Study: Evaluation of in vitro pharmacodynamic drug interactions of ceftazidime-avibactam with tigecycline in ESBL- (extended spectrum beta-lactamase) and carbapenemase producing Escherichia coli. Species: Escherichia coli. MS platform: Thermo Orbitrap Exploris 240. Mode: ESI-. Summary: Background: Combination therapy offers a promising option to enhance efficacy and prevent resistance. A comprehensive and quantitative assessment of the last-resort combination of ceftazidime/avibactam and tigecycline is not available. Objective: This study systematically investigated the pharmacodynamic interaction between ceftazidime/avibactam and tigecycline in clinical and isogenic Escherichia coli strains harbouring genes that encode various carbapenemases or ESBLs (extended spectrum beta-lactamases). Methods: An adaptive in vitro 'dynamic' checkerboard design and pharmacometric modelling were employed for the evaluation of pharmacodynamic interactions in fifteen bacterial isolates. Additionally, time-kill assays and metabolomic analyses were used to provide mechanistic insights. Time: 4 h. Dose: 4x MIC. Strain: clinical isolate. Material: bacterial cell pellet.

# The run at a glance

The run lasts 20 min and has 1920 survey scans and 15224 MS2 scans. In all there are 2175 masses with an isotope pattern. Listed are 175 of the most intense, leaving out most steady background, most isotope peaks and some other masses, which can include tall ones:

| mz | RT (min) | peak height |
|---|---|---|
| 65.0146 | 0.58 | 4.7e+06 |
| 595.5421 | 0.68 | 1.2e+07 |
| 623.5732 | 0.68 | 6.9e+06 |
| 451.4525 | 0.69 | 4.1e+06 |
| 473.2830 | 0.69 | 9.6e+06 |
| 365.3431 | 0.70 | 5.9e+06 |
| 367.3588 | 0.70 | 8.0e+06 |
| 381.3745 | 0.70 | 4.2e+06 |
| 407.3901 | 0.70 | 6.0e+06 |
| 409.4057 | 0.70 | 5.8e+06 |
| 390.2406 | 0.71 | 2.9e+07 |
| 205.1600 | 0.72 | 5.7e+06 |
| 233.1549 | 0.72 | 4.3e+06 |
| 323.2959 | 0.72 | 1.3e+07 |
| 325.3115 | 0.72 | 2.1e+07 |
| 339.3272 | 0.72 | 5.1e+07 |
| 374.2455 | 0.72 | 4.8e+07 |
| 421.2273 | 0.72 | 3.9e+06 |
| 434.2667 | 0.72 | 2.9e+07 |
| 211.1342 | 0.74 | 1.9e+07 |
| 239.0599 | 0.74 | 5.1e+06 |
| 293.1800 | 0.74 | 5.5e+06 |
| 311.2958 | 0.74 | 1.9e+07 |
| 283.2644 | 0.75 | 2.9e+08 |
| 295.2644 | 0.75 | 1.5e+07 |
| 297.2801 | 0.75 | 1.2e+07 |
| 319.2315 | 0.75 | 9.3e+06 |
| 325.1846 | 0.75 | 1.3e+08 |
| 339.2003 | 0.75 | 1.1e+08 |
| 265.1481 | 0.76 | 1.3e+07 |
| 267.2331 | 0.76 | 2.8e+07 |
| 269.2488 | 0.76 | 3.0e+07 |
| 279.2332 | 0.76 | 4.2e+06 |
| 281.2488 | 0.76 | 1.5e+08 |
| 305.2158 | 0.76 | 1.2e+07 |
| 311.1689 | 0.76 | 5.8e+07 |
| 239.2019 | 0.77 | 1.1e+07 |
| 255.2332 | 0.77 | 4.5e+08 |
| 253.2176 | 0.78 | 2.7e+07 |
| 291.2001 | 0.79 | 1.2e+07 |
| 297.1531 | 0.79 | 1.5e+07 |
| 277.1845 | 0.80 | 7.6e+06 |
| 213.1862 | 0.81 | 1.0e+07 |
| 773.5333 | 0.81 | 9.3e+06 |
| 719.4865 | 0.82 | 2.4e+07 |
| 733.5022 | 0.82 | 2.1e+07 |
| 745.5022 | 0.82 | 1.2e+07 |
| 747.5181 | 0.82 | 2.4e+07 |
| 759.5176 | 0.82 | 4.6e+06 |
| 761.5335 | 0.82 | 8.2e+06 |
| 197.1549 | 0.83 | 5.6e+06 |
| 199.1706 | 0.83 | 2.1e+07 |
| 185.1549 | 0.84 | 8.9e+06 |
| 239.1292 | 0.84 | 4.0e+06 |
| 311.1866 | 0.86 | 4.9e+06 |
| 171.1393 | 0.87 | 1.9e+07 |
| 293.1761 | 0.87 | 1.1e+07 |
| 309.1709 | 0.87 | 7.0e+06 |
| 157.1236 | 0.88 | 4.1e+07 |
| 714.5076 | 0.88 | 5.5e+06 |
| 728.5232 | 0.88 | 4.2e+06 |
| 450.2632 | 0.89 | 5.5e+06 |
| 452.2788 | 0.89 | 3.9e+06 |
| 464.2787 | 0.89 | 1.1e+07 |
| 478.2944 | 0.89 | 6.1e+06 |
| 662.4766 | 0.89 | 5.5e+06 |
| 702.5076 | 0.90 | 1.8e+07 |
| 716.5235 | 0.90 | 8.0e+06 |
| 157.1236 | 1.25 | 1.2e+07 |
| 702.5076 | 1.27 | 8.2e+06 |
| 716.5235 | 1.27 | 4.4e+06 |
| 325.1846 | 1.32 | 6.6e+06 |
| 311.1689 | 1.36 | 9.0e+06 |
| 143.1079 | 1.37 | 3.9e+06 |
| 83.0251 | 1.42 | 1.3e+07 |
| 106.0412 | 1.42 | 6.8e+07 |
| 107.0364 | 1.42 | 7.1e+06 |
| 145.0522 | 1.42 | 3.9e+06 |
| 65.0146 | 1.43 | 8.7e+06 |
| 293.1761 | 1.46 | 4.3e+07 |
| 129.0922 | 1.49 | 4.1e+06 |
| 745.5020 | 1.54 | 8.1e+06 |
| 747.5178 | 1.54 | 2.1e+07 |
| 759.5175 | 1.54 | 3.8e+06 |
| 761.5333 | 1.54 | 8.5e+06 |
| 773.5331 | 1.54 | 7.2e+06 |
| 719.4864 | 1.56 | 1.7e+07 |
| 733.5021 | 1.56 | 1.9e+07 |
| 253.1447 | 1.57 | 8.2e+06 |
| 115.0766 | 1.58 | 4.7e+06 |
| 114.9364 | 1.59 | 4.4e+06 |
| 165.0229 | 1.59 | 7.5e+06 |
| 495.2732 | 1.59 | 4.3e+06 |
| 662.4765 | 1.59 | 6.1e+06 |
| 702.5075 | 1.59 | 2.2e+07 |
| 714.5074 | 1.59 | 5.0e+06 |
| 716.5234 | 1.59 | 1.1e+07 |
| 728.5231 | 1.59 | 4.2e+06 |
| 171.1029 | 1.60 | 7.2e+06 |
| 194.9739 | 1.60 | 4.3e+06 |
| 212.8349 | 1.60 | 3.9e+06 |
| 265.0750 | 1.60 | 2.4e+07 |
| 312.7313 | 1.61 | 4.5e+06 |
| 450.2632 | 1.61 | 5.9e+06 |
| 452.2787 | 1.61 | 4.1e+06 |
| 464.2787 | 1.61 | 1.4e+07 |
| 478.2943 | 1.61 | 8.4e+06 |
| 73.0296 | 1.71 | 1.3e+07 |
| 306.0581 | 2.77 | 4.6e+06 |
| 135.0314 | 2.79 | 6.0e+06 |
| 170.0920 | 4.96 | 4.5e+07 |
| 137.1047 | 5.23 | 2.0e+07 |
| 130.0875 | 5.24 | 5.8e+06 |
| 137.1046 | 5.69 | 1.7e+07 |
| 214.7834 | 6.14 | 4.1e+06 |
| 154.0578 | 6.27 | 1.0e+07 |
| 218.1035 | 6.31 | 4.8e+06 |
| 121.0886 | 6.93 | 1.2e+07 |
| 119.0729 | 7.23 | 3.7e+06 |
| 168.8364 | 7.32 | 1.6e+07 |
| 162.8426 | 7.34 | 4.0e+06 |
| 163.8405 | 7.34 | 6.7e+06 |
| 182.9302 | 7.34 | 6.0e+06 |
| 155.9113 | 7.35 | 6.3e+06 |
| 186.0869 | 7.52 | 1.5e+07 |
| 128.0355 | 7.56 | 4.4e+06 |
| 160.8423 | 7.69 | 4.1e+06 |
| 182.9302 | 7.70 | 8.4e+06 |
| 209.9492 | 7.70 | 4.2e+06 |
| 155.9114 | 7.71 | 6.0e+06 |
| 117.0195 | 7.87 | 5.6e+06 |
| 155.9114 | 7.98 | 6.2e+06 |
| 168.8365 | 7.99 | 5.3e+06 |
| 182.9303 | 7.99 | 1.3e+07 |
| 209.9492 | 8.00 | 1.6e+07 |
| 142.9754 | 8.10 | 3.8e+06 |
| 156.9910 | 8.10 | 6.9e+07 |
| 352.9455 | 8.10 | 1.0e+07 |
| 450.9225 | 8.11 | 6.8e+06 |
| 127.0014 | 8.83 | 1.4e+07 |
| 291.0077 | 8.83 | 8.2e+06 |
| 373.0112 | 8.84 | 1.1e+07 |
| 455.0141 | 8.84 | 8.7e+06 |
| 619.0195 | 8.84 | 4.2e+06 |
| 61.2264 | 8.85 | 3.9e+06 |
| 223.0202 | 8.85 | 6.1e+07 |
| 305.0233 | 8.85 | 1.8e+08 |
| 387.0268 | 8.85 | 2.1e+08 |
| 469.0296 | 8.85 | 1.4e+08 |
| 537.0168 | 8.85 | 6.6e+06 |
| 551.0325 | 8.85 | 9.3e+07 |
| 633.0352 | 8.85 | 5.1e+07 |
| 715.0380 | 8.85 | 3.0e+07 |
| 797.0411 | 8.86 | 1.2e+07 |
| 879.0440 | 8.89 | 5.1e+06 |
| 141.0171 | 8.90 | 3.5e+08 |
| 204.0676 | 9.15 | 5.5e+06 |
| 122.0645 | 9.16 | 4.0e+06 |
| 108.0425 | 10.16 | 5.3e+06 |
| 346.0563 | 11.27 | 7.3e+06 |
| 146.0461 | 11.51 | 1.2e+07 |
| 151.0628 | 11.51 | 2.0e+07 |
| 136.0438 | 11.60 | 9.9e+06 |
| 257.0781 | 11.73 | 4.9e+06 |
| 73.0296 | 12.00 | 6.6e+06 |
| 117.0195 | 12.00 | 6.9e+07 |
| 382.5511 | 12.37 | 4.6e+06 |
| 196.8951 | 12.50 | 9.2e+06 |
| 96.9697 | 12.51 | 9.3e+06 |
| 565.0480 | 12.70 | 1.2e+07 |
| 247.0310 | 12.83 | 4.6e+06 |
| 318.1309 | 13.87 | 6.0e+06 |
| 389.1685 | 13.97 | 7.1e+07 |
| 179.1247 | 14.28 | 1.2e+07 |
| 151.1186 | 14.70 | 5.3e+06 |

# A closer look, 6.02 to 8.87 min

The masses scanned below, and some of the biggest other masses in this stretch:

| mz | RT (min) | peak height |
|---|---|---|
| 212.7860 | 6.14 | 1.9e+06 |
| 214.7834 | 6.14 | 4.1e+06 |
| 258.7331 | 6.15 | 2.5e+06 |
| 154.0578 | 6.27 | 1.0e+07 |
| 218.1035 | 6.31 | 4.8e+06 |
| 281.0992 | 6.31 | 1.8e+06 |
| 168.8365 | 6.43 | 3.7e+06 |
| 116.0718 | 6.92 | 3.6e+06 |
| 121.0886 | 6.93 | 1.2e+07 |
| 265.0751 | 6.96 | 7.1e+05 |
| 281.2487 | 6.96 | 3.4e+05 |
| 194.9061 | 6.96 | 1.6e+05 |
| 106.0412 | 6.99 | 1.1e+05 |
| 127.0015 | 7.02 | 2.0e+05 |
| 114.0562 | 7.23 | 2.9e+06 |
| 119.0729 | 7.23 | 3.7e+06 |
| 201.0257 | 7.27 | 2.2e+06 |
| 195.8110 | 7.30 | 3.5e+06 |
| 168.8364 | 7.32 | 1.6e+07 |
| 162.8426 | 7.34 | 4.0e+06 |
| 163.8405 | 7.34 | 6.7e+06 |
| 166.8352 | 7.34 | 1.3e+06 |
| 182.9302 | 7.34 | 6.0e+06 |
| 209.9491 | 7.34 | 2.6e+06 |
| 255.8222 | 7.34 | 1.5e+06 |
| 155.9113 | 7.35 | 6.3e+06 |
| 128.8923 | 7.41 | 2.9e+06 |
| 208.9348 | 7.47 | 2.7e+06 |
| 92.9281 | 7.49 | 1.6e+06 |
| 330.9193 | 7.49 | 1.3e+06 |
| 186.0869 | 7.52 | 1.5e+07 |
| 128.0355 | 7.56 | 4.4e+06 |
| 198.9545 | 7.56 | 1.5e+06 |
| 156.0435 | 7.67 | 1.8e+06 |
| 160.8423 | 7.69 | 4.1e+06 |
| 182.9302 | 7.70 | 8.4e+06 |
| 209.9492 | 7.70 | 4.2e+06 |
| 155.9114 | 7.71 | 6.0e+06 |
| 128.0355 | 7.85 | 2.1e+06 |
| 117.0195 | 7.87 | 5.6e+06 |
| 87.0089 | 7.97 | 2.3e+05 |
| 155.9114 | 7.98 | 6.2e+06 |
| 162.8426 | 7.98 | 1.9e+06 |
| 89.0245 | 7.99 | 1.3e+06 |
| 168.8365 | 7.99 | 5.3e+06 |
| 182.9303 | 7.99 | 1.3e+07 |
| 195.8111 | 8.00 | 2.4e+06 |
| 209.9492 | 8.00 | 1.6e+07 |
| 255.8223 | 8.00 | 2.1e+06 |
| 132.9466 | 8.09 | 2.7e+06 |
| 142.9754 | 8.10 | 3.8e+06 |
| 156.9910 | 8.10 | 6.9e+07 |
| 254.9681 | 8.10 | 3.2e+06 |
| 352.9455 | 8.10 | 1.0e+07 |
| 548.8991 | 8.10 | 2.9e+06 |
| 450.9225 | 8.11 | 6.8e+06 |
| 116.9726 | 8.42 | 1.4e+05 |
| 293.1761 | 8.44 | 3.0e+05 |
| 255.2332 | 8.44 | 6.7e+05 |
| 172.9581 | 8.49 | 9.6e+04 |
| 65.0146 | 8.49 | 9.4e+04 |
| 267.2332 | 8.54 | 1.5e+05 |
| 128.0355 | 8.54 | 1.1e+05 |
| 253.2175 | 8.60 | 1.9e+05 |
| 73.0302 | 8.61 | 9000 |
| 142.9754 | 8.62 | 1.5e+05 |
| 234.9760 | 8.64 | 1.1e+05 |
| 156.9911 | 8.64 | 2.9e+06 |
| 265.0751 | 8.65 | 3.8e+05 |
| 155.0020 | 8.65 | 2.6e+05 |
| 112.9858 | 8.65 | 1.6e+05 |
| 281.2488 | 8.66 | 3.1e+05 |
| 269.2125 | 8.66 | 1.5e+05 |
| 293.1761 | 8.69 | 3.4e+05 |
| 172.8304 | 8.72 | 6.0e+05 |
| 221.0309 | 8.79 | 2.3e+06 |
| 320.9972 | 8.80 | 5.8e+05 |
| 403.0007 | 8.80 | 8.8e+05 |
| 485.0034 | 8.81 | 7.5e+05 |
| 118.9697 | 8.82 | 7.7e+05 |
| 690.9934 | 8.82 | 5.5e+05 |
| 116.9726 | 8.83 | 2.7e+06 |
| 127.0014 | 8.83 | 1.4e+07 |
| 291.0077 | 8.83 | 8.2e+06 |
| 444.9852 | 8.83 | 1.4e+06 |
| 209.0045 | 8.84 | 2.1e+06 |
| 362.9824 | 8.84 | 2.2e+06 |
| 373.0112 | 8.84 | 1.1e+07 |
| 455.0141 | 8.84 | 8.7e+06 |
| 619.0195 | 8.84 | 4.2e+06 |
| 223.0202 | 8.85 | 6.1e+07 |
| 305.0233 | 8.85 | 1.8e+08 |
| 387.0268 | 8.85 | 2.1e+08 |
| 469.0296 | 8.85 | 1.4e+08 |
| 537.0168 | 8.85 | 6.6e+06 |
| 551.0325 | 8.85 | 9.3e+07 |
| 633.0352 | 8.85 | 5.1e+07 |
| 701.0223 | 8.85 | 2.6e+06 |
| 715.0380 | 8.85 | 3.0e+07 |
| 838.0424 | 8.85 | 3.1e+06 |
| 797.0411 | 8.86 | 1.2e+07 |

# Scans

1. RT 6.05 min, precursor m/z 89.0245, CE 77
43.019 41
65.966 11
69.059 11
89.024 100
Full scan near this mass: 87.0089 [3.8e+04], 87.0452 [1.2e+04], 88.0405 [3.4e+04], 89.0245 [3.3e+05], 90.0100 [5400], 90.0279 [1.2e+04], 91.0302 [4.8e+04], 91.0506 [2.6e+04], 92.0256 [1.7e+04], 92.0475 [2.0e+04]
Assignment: Composition C3H5O3-; not identified further. (p = 1.00).
Fragment ions: 89.024: C3H5O3- (precursor) | 43.019: C2H3O- (loss of CH2O2)

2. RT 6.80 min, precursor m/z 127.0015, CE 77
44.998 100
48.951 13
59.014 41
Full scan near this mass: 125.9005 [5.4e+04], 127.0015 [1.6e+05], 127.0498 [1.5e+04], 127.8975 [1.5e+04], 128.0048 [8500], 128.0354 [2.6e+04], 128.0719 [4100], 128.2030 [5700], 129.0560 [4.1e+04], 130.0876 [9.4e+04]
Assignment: Probably not a sample metabolite as such: salt cluster ion, C3H4O4Na-. A better scan would help confirm this. (p = 0.95)

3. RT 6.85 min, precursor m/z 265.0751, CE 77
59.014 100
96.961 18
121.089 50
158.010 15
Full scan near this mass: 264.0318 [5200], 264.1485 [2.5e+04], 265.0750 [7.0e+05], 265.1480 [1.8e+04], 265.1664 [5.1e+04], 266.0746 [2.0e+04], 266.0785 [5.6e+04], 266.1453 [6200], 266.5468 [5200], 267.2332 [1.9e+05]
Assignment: Likely formula C10H18O6S ([M-H]-, ion C10H17O6S-). A better scan would help confirm this. (p = 0.73).
Fragment ions: 96.961: HO4S- | 59.014: C2H3O2-

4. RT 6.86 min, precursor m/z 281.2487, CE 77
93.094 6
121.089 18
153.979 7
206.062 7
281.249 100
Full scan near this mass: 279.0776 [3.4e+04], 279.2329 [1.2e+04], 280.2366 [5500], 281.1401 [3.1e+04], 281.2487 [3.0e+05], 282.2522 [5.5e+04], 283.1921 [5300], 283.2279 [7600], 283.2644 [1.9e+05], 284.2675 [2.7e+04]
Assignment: Composition C18H33O2-; not identified further.

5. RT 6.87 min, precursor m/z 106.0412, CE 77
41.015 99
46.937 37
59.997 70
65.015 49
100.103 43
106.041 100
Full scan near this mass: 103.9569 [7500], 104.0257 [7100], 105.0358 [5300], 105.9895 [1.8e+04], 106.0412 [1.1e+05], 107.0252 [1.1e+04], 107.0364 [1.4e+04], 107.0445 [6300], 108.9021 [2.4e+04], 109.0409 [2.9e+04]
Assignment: Likely formula C5H5N3 ([M-H]-, ion C5H4N3-).

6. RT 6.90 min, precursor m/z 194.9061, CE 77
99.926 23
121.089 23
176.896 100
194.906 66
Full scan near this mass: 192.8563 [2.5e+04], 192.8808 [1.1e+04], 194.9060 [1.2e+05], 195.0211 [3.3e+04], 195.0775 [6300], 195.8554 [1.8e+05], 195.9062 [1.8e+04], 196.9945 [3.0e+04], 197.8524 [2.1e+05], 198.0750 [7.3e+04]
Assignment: Reads as inorganic or metal-containing ion. A better scan would help confirm this. (p = 0.78)

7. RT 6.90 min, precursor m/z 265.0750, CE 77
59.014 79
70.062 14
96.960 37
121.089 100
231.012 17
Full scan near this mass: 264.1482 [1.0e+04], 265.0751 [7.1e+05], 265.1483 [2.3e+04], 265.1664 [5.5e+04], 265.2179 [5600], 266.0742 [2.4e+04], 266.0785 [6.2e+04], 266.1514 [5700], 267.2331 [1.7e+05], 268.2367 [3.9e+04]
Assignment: Tentative composition C10H17O6S-. A better scan would help confirm this. Much of the strong signal is not assigned to this ion.

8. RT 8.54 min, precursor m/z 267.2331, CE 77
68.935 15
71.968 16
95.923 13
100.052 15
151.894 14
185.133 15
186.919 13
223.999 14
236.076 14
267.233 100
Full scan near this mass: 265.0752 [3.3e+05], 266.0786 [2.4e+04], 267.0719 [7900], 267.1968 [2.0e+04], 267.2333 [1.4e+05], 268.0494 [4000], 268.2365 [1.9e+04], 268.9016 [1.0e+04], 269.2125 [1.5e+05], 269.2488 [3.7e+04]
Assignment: Tentative composition C17H31O2-. Much of the strong signal is not assigned to this ion.

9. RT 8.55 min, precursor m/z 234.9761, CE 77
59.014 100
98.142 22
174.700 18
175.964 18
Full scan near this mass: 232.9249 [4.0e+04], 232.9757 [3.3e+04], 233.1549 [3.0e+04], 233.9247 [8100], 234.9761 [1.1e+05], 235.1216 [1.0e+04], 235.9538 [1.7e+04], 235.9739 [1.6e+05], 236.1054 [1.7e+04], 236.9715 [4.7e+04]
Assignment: Reads as inorganic or metal-containing ion. A better scan would help confirm this. (p = 0.78)

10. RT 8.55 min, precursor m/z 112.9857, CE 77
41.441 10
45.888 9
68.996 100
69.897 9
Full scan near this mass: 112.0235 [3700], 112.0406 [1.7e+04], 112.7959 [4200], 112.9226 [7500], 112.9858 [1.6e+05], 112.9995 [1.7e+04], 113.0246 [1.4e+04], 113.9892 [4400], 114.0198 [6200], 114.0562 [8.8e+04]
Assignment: [M-H]- of C2HF3O2; best candidate, uncertain: Trifluoroacetic acid, O=C(O)C(F)(F)F. A better scan would help confirm this. (p = 0.54).
Possible structures for C2HF3O2 [M-H]- (probability): Trifluoroacetic acid, O=C(O)C(F)(F)F: 54% | 2,2-difluoro-2-hydroxyacetyl fluoride, O=C(F)C(O)(F)F: 10% | 3,3,4-trifluorodioxetane, FC1OOC1(F)F: 4% | other: 32%
Fragment ions: 68.996: CF3- (loss of CO2)

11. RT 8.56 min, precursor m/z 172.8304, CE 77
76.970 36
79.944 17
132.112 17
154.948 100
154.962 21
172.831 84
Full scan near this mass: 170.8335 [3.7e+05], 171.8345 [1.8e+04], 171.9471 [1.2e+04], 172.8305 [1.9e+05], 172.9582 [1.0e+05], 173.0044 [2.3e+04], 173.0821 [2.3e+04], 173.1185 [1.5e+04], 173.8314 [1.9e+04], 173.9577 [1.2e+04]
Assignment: Reads as inorganic or metal-containing ion. (p = 0.65)

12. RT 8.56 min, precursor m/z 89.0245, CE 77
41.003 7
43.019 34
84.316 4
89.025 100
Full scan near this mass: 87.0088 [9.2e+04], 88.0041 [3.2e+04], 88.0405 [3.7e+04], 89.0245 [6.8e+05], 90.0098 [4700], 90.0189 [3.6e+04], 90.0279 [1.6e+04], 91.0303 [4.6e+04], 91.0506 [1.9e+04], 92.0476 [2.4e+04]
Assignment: Composition C3H5O3-; not identified further. (p = 1.00).
Fragment ions: 89.025: C3H5O3- (precursor) | 43.019: C2H3O- (loss of CH2O2) | 41.003: C2HO- (loss of CH4O2)

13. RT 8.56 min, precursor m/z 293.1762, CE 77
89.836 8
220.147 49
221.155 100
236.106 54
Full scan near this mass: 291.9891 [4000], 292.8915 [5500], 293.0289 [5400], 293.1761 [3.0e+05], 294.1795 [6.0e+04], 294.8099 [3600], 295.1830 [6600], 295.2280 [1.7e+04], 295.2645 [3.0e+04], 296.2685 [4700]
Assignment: Likely formula C17H26O4 ([M-H]-, ion C17H25O4-). (p = 0.98).
Possible structures for C17H26O4 [M-H]- (probability): CC(C)(C)C1=CC(O)(CCC(=O)O)C=C(C(C)(C)C)C1=O: 36% | CCOC(=O)C1=CC(O)(C(C)(C)C)C(=O)C(C(C)(C)C)=C1: 4% | (3,5-ditert-butyl-4-hydroxyphenyl) 3-hydroxypropanoate, CC(C)(C)c1cc(OC(=O)CCO)cc(C(C)(C)C)c1O: 4% | other: 56%
Fragment ions: 236.106: C13H16O4-• | 221.155: C14H21O2- (loss of C3H4O2) | 220.147: C14H20O2-•

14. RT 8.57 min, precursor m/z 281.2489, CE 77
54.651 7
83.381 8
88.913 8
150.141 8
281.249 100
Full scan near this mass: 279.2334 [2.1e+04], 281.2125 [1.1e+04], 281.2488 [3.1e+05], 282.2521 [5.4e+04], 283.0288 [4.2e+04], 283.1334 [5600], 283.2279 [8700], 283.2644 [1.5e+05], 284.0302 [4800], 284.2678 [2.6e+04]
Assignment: Tentative composition C18H33O2-. A better scan would help confirm this.

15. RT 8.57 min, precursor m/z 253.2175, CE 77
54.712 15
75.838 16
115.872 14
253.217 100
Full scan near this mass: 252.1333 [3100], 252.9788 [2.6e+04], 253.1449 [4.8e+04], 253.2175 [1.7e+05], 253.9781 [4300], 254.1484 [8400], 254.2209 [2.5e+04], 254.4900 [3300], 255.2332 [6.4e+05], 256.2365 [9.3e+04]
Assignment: Composition C16H29O2-; not identified further. A better scan would help confirm this.

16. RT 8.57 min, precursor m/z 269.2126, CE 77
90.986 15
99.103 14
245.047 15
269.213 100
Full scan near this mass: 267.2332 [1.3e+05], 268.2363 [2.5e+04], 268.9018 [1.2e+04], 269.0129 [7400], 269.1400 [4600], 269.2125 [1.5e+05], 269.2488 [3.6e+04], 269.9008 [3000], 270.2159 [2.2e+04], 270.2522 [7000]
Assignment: Tentative composition C16H29O3-.

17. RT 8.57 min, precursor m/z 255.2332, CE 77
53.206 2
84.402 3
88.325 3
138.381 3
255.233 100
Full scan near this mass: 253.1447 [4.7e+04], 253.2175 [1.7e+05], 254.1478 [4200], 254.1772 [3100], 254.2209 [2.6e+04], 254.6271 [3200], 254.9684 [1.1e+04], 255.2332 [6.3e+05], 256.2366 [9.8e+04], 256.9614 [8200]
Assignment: Tentative composition C16H31O2-. A better scan would help confirm this.

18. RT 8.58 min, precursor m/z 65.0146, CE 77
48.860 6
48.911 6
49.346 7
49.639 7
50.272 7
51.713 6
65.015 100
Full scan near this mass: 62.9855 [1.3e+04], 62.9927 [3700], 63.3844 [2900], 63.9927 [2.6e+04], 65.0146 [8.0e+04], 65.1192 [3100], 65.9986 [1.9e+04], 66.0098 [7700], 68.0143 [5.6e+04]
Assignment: Composition C3HN2-; not identified further. A better scan would help confirm this.

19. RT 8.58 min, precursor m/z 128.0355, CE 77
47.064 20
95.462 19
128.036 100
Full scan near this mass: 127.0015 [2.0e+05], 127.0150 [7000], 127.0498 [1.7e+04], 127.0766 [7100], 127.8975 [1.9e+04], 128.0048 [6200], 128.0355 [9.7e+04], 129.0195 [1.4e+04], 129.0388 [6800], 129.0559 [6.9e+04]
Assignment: Tentative composition C5H6NO3-. A better scan would help confirm this.

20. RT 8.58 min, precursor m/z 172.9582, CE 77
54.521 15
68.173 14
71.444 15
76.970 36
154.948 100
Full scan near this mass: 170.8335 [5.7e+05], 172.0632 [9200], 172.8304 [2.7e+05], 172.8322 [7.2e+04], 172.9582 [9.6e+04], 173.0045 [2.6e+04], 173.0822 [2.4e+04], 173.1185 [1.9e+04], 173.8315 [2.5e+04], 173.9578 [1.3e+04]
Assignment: Tentative composition C2H5O5S2-. A better scan would help confirm this. (p = 0.87) The spectrum may be mixed.
Fragment ions: 154.948: C2H3O4S2- (loss of H2O) | 76.970: CHO2S- (loss of CH4O3S)

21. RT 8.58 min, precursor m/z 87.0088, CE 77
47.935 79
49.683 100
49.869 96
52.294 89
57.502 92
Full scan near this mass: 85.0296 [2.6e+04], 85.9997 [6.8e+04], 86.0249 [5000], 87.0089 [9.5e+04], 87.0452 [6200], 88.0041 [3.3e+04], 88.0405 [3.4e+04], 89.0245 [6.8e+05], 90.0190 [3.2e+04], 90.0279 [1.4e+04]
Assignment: Tentative composition C3H3O3-. A better scan would help confirm this. Much of the strong signal is not assigned to this ion.

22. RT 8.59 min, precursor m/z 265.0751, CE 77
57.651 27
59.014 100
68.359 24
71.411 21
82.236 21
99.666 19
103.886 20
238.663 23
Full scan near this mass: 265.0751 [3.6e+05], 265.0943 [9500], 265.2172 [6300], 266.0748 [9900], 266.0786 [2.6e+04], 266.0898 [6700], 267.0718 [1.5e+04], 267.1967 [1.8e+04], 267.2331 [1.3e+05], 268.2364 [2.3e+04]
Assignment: Tentative composition C10H17O6S-. A better scan would help confirm this. Much of the strong signal is not assigned to this ion.

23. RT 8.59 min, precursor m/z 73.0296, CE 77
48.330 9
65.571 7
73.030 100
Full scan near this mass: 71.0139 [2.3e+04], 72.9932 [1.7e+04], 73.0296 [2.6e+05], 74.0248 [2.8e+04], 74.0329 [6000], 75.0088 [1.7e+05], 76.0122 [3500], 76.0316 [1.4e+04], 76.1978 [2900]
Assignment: Composition C3H5O2-; not identified further. A better scan would help confirm this.

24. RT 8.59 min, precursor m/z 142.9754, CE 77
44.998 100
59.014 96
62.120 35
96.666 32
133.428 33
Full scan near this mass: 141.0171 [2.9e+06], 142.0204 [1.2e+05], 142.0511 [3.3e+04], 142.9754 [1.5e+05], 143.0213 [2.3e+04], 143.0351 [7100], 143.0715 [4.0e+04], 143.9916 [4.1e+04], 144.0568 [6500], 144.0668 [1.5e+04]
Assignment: Probably not a sample metabolite as such: salt cluster ion, C3H4O4K-. (p = 0.97)

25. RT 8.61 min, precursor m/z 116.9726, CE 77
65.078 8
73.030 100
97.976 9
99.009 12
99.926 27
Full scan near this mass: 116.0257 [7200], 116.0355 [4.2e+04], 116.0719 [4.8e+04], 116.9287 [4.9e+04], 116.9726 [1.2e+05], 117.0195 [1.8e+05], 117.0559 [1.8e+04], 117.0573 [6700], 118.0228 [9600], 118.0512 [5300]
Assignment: Formula: undetermined. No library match. The spectrum may be mixed.

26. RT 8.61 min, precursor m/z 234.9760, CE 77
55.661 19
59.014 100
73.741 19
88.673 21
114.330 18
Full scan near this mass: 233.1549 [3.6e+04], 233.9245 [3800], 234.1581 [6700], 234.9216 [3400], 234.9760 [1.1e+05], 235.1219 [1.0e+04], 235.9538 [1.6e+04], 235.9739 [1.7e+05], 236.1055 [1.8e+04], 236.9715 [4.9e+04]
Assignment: Reads as inorganic or metal-containing ion. A better scan would help confirm this. (p = 0.78)

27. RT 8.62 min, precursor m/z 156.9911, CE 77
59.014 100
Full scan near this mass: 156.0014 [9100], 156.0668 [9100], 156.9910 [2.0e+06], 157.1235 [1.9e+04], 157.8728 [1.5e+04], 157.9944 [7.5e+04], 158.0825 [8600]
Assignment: Mass differences fit H3PO4 to 59.014. Formula: undetermined. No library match.

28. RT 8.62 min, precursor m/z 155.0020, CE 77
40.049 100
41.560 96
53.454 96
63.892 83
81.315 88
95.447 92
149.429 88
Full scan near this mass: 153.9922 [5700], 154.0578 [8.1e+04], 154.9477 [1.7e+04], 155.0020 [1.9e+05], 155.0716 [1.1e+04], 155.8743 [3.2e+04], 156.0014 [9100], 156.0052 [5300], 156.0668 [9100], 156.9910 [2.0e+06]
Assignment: Tentative composition C3H7O5S-. A better scan would help confirm this. Much of the strong signal is not assigned to this ion.

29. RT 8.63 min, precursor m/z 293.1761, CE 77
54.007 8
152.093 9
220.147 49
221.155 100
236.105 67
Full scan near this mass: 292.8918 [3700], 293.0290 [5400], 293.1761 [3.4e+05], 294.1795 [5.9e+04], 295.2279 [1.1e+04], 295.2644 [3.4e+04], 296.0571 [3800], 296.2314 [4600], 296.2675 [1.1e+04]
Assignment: Likely formula C17H26O4 ([M-H]-, ion C17H25O4-). (p = 0.97).
Possible structures for C17H26O4 [M-H]- (probability): CC(C)(C)C1=CC(O)(CCC(=O)O)C=C(C(C)(C)C)C1=O: 36% | CCOC(=O)C1=CC(O)(C(C)(C)C)C(=O)C(C(C)(C)C)=C1: 4% | (3,5-ditert-butyl-4-hydroxyphenyl) 3-hydroxypropanoate, CC(C)(C)c1cc(OC(=O)CCO)cc(C(C)(C)C)c1O: 4% | other: 56%
Fragment ions: 236.105: C13H16O4-• | 221.155: C14H21O2- (loss of C3H4O2) | 220.147: C14H20O2-•

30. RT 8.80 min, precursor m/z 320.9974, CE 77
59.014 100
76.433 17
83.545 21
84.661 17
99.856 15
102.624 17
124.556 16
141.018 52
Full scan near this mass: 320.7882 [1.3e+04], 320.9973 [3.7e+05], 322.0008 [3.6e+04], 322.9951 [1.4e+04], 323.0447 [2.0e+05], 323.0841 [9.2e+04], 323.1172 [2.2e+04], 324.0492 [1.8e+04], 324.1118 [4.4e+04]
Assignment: Probably not a sample metabolite as such: salt cluster ion, C8H12O8Na2K-. A better scan would help confirm this. (p = 0.95)

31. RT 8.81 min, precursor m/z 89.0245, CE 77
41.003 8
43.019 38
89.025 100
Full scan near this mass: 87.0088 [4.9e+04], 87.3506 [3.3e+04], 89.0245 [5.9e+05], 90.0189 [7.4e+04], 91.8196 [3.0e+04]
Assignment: Composition C3H5O3-; not identified further. (p = 1.00).
Fragment ions: 89.025: C3H5O3- (precursor) | 43.019: C2H3O- (loss of CH2O2) | 41.003: C2HO- (loss of CH4O2)

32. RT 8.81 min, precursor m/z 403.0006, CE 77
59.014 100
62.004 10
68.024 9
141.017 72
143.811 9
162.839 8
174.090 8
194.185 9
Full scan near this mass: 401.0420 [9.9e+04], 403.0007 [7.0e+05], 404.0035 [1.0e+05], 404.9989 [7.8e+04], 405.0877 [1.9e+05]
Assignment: Probably not a sample metabolite as such: salt cluster ion, C10H15O10Na3K-. A better scan would help confirm this. (p = 0.93)

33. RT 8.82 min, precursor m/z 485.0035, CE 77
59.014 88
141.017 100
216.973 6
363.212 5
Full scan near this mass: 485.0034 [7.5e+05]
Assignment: Probably not a sample metabolite as such: salt cluster ion, C12H18O12Na4K-. A better scan would help confirm this. (p = 0.78)

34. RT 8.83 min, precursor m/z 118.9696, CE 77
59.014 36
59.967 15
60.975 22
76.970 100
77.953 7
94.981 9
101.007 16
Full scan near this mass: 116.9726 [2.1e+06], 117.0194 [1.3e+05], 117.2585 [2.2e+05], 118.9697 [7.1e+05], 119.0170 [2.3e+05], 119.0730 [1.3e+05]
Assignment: Reads as inorganic or metal-containing ion. (p = 0.80)

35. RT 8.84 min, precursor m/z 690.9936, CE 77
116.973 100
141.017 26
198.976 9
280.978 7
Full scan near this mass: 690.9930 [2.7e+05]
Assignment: Reads as inorganic or metal-containing ion. (p = 0.80)

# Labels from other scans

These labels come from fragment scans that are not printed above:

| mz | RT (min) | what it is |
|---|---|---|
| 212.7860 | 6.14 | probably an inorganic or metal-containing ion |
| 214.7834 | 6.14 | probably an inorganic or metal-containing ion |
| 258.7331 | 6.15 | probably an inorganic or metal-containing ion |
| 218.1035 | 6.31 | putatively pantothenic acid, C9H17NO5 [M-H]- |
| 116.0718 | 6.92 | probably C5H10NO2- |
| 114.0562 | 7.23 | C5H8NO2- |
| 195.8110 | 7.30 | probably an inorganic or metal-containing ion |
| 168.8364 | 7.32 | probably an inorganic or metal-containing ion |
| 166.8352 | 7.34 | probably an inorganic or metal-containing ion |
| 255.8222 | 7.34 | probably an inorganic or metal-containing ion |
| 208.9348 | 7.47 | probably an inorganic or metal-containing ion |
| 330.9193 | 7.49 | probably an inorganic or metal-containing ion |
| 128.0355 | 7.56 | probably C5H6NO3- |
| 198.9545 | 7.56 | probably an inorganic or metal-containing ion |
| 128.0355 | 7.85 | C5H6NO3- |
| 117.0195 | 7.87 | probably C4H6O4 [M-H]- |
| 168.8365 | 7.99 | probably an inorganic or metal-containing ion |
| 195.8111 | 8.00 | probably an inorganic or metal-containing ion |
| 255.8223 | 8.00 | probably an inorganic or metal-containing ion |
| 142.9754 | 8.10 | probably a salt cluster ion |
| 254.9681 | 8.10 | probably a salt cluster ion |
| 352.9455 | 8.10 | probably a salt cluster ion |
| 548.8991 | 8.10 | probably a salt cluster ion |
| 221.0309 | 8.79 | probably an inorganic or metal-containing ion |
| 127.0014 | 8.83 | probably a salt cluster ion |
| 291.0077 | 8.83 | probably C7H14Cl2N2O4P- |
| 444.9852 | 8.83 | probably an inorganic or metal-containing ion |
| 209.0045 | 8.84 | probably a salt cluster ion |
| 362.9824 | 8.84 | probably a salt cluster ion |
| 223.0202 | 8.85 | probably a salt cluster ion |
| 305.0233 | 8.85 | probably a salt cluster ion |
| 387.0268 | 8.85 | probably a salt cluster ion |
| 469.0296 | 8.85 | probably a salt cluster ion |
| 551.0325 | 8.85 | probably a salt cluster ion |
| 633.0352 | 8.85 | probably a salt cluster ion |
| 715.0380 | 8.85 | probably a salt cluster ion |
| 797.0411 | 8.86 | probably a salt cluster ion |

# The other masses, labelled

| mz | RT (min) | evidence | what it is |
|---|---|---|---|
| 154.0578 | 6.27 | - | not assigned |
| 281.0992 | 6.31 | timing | probably [M+NO3]- of the molecule that gives 218.1035 (putatively pantothenic acid) |
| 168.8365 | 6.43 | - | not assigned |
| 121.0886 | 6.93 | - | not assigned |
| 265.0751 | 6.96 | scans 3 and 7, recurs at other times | probably C10H18O6S [M-H]- (perhaps background, or a peak's tail) |
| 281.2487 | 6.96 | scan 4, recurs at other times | probably C18H33O2- (perhaps background, or a peak's tail) |
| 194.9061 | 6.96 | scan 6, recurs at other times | probably an inorganic or metal-containing ion (perhaps background, or a peak's tail) |
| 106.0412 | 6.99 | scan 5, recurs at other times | probably C5H5N3 [M-H]- (perhaps background, or a peak's tail) |
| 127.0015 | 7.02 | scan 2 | probably a salt cluster ion |
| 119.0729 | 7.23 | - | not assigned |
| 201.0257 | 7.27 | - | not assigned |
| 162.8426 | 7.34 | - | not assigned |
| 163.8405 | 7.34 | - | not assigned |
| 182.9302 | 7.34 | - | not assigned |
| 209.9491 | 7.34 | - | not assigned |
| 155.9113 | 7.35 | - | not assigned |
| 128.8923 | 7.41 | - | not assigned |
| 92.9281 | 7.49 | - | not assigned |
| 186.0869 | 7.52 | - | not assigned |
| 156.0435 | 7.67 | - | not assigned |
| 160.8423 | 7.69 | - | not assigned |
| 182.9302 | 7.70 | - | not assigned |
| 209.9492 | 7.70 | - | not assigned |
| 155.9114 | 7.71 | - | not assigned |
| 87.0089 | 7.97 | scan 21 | tentatively C3H3O3- (the spectrum may be mixed) |
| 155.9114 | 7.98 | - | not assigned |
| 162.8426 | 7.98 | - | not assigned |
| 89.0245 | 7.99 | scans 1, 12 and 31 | C3H5O3- |
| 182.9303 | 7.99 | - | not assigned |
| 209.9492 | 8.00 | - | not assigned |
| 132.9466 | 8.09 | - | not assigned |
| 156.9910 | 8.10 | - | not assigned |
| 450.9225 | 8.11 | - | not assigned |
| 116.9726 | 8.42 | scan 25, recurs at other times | not assigned (perhaps background, or a peak's tail) |
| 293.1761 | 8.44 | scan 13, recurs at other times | probably C17H26O4 [M-H]- (perhaps background, or a peak's tail) |
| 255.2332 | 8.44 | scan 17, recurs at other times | tentatively C16H31O2- (perhaps background, or a peak's tail) |
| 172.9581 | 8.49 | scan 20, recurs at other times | tentatively C2H5O5S2- (the spectrum may be mixed) (perhaps background, or a peak's tail) |
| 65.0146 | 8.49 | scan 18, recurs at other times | probably C3HN2- (perhaps background, or a peak's tail) |
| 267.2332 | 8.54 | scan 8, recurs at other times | tentatively C17H31O2- (the spectrum may be mixed) (perhaps background, or a peak's tail) |
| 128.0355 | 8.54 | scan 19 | tentatively C5H6NO3- |
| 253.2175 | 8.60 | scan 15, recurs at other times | probably C16H29O2- (perhaps background, or a peak's tail) |
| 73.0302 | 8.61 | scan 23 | probably C3H5O2- |
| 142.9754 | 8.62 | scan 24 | probably a salt cluster ion |
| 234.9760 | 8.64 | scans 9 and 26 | probably an inorganic or metal-containing ion |
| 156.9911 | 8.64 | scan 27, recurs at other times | not assigned (perhaps background, or a peak's tail) |
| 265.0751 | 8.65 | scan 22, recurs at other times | tentatively C10H17O6S- (the spectrum may be mixed) (perhaps background, or a peak's tail) |
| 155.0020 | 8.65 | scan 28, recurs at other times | tentatively C3H7O5S- (the spectrum may be mixed) (perhaps background, or a peak's tail) |
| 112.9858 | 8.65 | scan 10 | tentatively Trifluoroacetic acid, C2HF3O2 [M-H]-, usually a lab contaminant |
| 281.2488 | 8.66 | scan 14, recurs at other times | tentatively C18H33O2- (perhaps background, or a peak's tail) |
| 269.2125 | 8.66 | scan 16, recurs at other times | tentatively C16H29O3- (perhaps background, or a peak's tail) |
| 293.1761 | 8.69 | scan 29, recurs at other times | probably C17H26O4 [M-H]- (perhaps background, or a peak's tail) |
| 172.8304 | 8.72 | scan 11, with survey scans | probably an isotope peak of 170.8335 |
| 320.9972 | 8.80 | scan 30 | probably a salt cluster ion |
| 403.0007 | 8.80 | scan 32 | probably a salt cluster ion |
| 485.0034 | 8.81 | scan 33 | probably a salt cluster ion |
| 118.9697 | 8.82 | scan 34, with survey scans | probably an isotope peak of 116.9726 |
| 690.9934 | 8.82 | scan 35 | probably an inorganic or metal-containing ion |
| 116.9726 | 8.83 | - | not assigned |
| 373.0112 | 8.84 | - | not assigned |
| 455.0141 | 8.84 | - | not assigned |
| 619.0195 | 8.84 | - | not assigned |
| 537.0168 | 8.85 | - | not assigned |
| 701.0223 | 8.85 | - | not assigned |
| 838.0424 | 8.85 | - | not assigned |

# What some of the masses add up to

- At 6.31 min, 2 masses probably come from one molecule, putatively pantothenic acid (C9H17NO5): 218.1035 [M-H]- and 281.0992 [M+NO3]-.